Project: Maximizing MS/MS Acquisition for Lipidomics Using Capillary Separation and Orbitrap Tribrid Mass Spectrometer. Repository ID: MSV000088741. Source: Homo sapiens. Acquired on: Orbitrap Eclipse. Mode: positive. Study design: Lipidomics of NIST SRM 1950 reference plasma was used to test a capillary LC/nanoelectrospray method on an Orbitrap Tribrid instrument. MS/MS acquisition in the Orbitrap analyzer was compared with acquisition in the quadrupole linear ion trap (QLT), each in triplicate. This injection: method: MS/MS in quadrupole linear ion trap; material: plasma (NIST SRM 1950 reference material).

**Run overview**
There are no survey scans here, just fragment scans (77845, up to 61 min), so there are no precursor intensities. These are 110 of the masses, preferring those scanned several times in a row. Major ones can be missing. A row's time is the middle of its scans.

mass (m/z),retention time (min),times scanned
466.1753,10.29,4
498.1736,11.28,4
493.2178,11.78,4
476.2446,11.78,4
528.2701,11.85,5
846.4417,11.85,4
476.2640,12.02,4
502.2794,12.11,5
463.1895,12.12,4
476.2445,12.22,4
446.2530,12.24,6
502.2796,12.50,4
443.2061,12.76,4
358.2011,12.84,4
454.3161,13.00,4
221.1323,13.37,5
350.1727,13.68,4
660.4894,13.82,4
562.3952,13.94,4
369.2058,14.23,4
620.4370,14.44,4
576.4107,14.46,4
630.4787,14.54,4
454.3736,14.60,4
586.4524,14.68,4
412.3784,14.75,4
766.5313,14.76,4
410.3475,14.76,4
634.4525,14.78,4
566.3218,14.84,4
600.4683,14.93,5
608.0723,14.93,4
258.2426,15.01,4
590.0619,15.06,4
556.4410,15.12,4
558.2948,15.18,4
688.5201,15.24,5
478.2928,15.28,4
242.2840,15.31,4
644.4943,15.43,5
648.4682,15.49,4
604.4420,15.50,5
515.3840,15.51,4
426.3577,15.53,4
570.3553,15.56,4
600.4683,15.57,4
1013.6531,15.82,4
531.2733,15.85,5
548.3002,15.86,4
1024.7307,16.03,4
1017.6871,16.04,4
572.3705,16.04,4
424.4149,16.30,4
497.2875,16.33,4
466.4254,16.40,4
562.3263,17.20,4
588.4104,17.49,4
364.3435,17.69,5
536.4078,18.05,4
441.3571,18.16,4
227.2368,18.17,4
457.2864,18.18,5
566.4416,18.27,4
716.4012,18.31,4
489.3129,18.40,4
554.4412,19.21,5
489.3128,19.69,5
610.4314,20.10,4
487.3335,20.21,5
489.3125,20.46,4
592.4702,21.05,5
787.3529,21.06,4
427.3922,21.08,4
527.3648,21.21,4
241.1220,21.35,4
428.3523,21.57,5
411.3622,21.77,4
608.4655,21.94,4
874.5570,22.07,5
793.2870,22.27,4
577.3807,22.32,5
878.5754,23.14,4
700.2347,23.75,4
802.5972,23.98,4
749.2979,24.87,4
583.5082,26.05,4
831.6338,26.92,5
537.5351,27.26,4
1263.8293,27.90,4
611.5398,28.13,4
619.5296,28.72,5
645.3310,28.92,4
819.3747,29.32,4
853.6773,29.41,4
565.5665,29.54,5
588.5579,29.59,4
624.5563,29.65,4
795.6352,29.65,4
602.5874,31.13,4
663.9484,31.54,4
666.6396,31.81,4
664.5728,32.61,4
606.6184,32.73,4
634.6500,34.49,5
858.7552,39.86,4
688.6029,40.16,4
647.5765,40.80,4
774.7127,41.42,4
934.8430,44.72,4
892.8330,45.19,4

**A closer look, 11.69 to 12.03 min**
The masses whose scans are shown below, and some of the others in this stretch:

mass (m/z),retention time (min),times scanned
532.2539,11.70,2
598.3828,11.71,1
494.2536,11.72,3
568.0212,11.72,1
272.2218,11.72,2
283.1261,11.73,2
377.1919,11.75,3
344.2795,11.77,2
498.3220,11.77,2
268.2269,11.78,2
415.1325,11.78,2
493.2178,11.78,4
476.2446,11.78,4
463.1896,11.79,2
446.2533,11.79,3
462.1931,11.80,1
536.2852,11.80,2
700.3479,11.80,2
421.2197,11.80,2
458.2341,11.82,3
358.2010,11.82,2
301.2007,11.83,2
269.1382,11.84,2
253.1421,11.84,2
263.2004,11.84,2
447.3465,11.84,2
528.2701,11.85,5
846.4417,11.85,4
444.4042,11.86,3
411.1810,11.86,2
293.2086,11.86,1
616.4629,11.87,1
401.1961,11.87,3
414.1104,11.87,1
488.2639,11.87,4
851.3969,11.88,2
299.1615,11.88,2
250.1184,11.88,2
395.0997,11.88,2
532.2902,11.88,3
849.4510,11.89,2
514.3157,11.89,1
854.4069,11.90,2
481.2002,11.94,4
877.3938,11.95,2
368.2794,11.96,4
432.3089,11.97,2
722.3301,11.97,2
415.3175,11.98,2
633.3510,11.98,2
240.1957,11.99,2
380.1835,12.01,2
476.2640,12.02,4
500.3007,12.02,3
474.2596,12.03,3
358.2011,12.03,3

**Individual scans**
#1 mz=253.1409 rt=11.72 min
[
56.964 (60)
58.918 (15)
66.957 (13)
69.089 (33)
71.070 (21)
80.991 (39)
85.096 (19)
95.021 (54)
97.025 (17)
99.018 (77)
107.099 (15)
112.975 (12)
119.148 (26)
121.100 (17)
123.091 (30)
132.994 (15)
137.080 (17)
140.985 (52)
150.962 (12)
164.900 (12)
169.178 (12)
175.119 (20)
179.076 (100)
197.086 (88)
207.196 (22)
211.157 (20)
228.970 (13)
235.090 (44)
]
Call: Unassigned.

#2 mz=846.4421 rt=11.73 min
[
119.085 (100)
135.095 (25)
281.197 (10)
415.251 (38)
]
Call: Tentative composition C48H64NO12+. This ion alone may not settle the call.
Peak formulas, by exact mass: 119.085 C9H11+; 415.251 C18H39O10+

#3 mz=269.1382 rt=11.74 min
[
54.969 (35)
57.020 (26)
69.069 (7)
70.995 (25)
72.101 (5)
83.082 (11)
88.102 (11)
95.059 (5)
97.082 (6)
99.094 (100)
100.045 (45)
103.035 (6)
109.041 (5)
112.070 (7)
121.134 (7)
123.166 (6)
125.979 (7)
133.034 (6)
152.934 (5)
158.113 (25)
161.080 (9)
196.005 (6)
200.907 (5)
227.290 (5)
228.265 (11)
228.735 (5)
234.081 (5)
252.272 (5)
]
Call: Tentative composition C14H21O5+. The call may need more than this one scan. Much of the strong signal is not assigned to this ion.

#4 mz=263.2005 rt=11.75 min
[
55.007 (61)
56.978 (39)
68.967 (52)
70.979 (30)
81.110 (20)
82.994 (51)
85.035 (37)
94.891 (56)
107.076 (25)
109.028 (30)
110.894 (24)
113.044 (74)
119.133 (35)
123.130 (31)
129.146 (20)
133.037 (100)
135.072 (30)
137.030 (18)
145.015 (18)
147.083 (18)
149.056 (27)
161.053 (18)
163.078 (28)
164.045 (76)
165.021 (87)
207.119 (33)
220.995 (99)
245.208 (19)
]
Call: Tentative composition C17H27O2+. Much of the strong signal is not assigned to this ion.

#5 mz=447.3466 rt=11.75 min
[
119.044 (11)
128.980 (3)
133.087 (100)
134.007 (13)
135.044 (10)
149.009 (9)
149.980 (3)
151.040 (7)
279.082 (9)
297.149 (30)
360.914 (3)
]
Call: Tentative composition C28H47O4+.

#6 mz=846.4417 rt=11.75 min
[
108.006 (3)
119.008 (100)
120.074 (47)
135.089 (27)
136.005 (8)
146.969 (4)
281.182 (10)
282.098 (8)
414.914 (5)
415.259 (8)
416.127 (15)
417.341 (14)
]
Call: Tentative composition C48H64NO12+. This ion alone may not settle the call. Much of the strong signal is not assigned to this ion.

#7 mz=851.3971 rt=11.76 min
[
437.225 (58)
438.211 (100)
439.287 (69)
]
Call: Tentative composition C48H60NaO12+. This scan alone may not settle the call.

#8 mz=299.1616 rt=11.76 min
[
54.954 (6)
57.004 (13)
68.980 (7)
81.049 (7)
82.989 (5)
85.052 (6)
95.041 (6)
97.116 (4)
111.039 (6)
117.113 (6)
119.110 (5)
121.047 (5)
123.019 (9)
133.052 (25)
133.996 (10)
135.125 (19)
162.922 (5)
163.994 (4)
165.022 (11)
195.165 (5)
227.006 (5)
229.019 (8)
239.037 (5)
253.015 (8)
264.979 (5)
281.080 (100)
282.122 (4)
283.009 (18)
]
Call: Tentative composition C17H24NaO3+. This ion alone may not settle the call.

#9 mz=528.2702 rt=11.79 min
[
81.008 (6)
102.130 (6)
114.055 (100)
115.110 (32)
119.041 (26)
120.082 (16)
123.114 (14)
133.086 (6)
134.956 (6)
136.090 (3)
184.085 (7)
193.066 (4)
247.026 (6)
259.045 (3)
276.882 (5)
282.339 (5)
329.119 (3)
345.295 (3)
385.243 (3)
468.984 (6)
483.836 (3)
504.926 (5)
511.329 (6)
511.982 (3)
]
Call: No confident match or formula.

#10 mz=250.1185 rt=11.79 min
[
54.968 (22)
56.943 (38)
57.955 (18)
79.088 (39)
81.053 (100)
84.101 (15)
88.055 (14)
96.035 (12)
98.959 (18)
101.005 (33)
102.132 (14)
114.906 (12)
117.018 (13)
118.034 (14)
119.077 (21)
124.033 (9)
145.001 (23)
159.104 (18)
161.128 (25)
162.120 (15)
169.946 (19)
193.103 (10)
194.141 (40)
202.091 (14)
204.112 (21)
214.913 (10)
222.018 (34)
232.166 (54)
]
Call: Precursor loses CH2O2 to 204.112.

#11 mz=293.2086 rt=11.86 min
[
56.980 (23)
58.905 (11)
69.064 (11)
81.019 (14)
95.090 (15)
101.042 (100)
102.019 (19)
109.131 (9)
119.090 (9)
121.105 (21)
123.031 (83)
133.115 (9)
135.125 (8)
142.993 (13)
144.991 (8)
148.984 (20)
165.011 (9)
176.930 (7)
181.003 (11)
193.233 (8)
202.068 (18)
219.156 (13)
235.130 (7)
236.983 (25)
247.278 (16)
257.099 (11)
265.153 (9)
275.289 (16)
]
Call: Tentative composition C16H30NaO3+. This ion alone may not settle the call. Much of the strong signal is not assigned to this ion.

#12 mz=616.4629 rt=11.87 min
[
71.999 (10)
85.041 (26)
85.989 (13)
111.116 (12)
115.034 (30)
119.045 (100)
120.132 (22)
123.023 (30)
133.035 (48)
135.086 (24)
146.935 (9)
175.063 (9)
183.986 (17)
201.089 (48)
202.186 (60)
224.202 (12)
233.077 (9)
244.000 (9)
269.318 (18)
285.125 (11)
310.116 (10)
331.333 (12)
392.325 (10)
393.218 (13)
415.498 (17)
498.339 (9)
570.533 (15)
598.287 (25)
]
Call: Not annotated.

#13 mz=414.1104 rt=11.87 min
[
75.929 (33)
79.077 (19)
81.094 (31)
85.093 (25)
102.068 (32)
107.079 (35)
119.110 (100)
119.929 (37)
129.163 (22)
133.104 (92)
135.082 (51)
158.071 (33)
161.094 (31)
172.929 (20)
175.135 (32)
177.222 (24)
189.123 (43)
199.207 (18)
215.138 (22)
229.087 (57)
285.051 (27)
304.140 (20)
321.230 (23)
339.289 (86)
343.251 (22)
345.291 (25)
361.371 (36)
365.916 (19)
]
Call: Not annotated.

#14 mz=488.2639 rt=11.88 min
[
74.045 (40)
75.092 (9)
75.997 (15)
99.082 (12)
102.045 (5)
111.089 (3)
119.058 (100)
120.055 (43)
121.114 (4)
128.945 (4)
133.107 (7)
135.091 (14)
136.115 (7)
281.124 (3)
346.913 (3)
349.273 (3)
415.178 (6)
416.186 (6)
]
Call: No confident match or formula.

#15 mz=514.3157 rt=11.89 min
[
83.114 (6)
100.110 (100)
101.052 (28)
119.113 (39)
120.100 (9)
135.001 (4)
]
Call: Tentative composition C30H44NO6+. This scan alone may not settle the call. Much of the strong signal is not assigned to this ion.

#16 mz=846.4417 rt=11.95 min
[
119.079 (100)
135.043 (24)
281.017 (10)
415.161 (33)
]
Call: Tentative composition C48H64NO12+. This ion alone may not settle the call.

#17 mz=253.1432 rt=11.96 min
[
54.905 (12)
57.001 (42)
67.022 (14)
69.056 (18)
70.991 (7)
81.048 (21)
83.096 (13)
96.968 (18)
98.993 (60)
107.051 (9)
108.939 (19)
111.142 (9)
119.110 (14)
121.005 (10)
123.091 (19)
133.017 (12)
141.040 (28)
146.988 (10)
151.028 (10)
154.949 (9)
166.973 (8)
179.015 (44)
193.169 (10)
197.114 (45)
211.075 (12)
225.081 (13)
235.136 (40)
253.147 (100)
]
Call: Not annotated.

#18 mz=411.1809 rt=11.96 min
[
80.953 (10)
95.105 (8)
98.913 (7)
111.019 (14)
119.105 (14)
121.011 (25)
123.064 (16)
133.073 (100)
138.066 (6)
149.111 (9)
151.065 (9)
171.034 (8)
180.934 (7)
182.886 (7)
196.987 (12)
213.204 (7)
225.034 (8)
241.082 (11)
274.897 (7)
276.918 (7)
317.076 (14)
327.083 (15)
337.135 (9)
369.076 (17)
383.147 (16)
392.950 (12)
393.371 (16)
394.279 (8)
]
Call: Not annotated.

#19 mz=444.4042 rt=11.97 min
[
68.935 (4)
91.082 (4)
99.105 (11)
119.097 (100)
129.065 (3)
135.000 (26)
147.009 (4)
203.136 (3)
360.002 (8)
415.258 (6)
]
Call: The ion is C26H54NO4+. This scan alone may not settle the call. Much of the strong signal is not assigned to this ion.

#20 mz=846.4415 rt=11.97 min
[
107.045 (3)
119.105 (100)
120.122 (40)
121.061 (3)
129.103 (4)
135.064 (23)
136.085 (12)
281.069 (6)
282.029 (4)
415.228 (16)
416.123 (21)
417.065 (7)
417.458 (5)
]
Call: Tentative composition C48H64NO12+. This ion alone may not settle the call. Much of the strong signal is not assigned to this ion.

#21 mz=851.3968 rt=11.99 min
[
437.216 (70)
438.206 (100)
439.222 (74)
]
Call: Tentative composition C48H60NaO12+. This scan alone may not settle the call.
Peak formulas, by exact mass: 437.216 C23H33O8+; 439.222 C28H32NaO3+

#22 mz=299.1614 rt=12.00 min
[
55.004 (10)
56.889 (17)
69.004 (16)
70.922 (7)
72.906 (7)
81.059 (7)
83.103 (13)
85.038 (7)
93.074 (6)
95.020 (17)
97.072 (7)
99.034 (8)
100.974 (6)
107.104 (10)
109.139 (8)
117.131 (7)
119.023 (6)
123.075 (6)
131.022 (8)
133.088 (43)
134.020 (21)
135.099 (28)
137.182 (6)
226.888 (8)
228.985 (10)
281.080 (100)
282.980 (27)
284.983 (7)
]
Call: Tentative composition C17H24NaO3+. This ion alone may not settle the call.

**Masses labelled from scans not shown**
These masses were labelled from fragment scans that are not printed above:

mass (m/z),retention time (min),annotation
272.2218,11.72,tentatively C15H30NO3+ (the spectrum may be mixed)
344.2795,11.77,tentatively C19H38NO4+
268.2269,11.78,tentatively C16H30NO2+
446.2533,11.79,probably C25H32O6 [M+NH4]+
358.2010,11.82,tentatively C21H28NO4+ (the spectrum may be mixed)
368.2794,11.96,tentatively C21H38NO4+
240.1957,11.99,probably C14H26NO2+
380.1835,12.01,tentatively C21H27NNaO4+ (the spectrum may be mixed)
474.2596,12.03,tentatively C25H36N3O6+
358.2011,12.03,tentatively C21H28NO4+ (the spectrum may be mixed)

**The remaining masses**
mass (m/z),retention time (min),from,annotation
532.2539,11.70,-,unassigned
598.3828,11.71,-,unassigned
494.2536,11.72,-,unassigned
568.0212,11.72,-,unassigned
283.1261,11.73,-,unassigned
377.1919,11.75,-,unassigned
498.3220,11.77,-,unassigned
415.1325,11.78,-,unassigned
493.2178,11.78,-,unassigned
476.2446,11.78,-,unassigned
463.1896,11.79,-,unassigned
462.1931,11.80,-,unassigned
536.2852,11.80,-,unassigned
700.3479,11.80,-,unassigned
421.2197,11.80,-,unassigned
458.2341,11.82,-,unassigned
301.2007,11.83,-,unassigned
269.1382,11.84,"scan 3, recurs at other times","tentatively C14H21O5+ (the spectrum may be mixed) (perhaps background, or a peak's tail)"
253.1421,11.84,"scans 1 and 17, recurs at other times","unassigned (perhaps background, or a peak's tail)"
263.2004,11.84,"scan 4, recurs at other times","tentatively C17H27O2+ (the spectrum may be mixed) (perhaps background, or a peak's tail)"
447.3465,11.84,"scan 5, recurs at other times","tentatively C28H47O4+ (perhaps background, or a peak's tail)"
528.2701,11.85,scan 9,unassigned
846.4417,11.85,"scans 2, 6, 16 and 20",tentatively C48H64NO12+
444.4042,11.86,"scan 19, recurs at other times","probably C26H54NO4+ (the spectrum may be mixed) (perhaps background, or a peak's tail)"
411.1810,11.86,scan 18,unassigned
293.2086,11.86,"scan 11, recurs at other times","tentatively C16H30NaO3+ (the spectrum may be mixed) (perhaps background, or a peak's tail)"
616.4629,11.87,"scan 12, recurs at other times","unassigned (perhaps background, or a peak's tail)"
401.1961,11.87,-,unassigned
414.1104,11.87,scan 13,unassigned
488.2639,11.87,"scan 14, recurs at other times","unassigned (perhaps background, or a peak's tail)"
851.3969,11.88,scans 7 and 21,tentatively C48H60NaO12+
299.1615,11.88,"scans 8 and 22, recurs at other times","tentatively C17H24NaO3+ (perhaps background, or a peak's tail)"
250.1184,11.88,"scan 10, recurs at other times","unassigned (perhaps background, or a peak's tail)"
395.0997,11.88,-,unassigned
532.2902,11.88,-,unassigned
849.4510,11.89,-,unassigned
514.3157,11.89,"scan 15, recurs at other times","tentatively C30H44NO6+ (the spectrum may be mixed) (perhaps background, or a peak's tail)"
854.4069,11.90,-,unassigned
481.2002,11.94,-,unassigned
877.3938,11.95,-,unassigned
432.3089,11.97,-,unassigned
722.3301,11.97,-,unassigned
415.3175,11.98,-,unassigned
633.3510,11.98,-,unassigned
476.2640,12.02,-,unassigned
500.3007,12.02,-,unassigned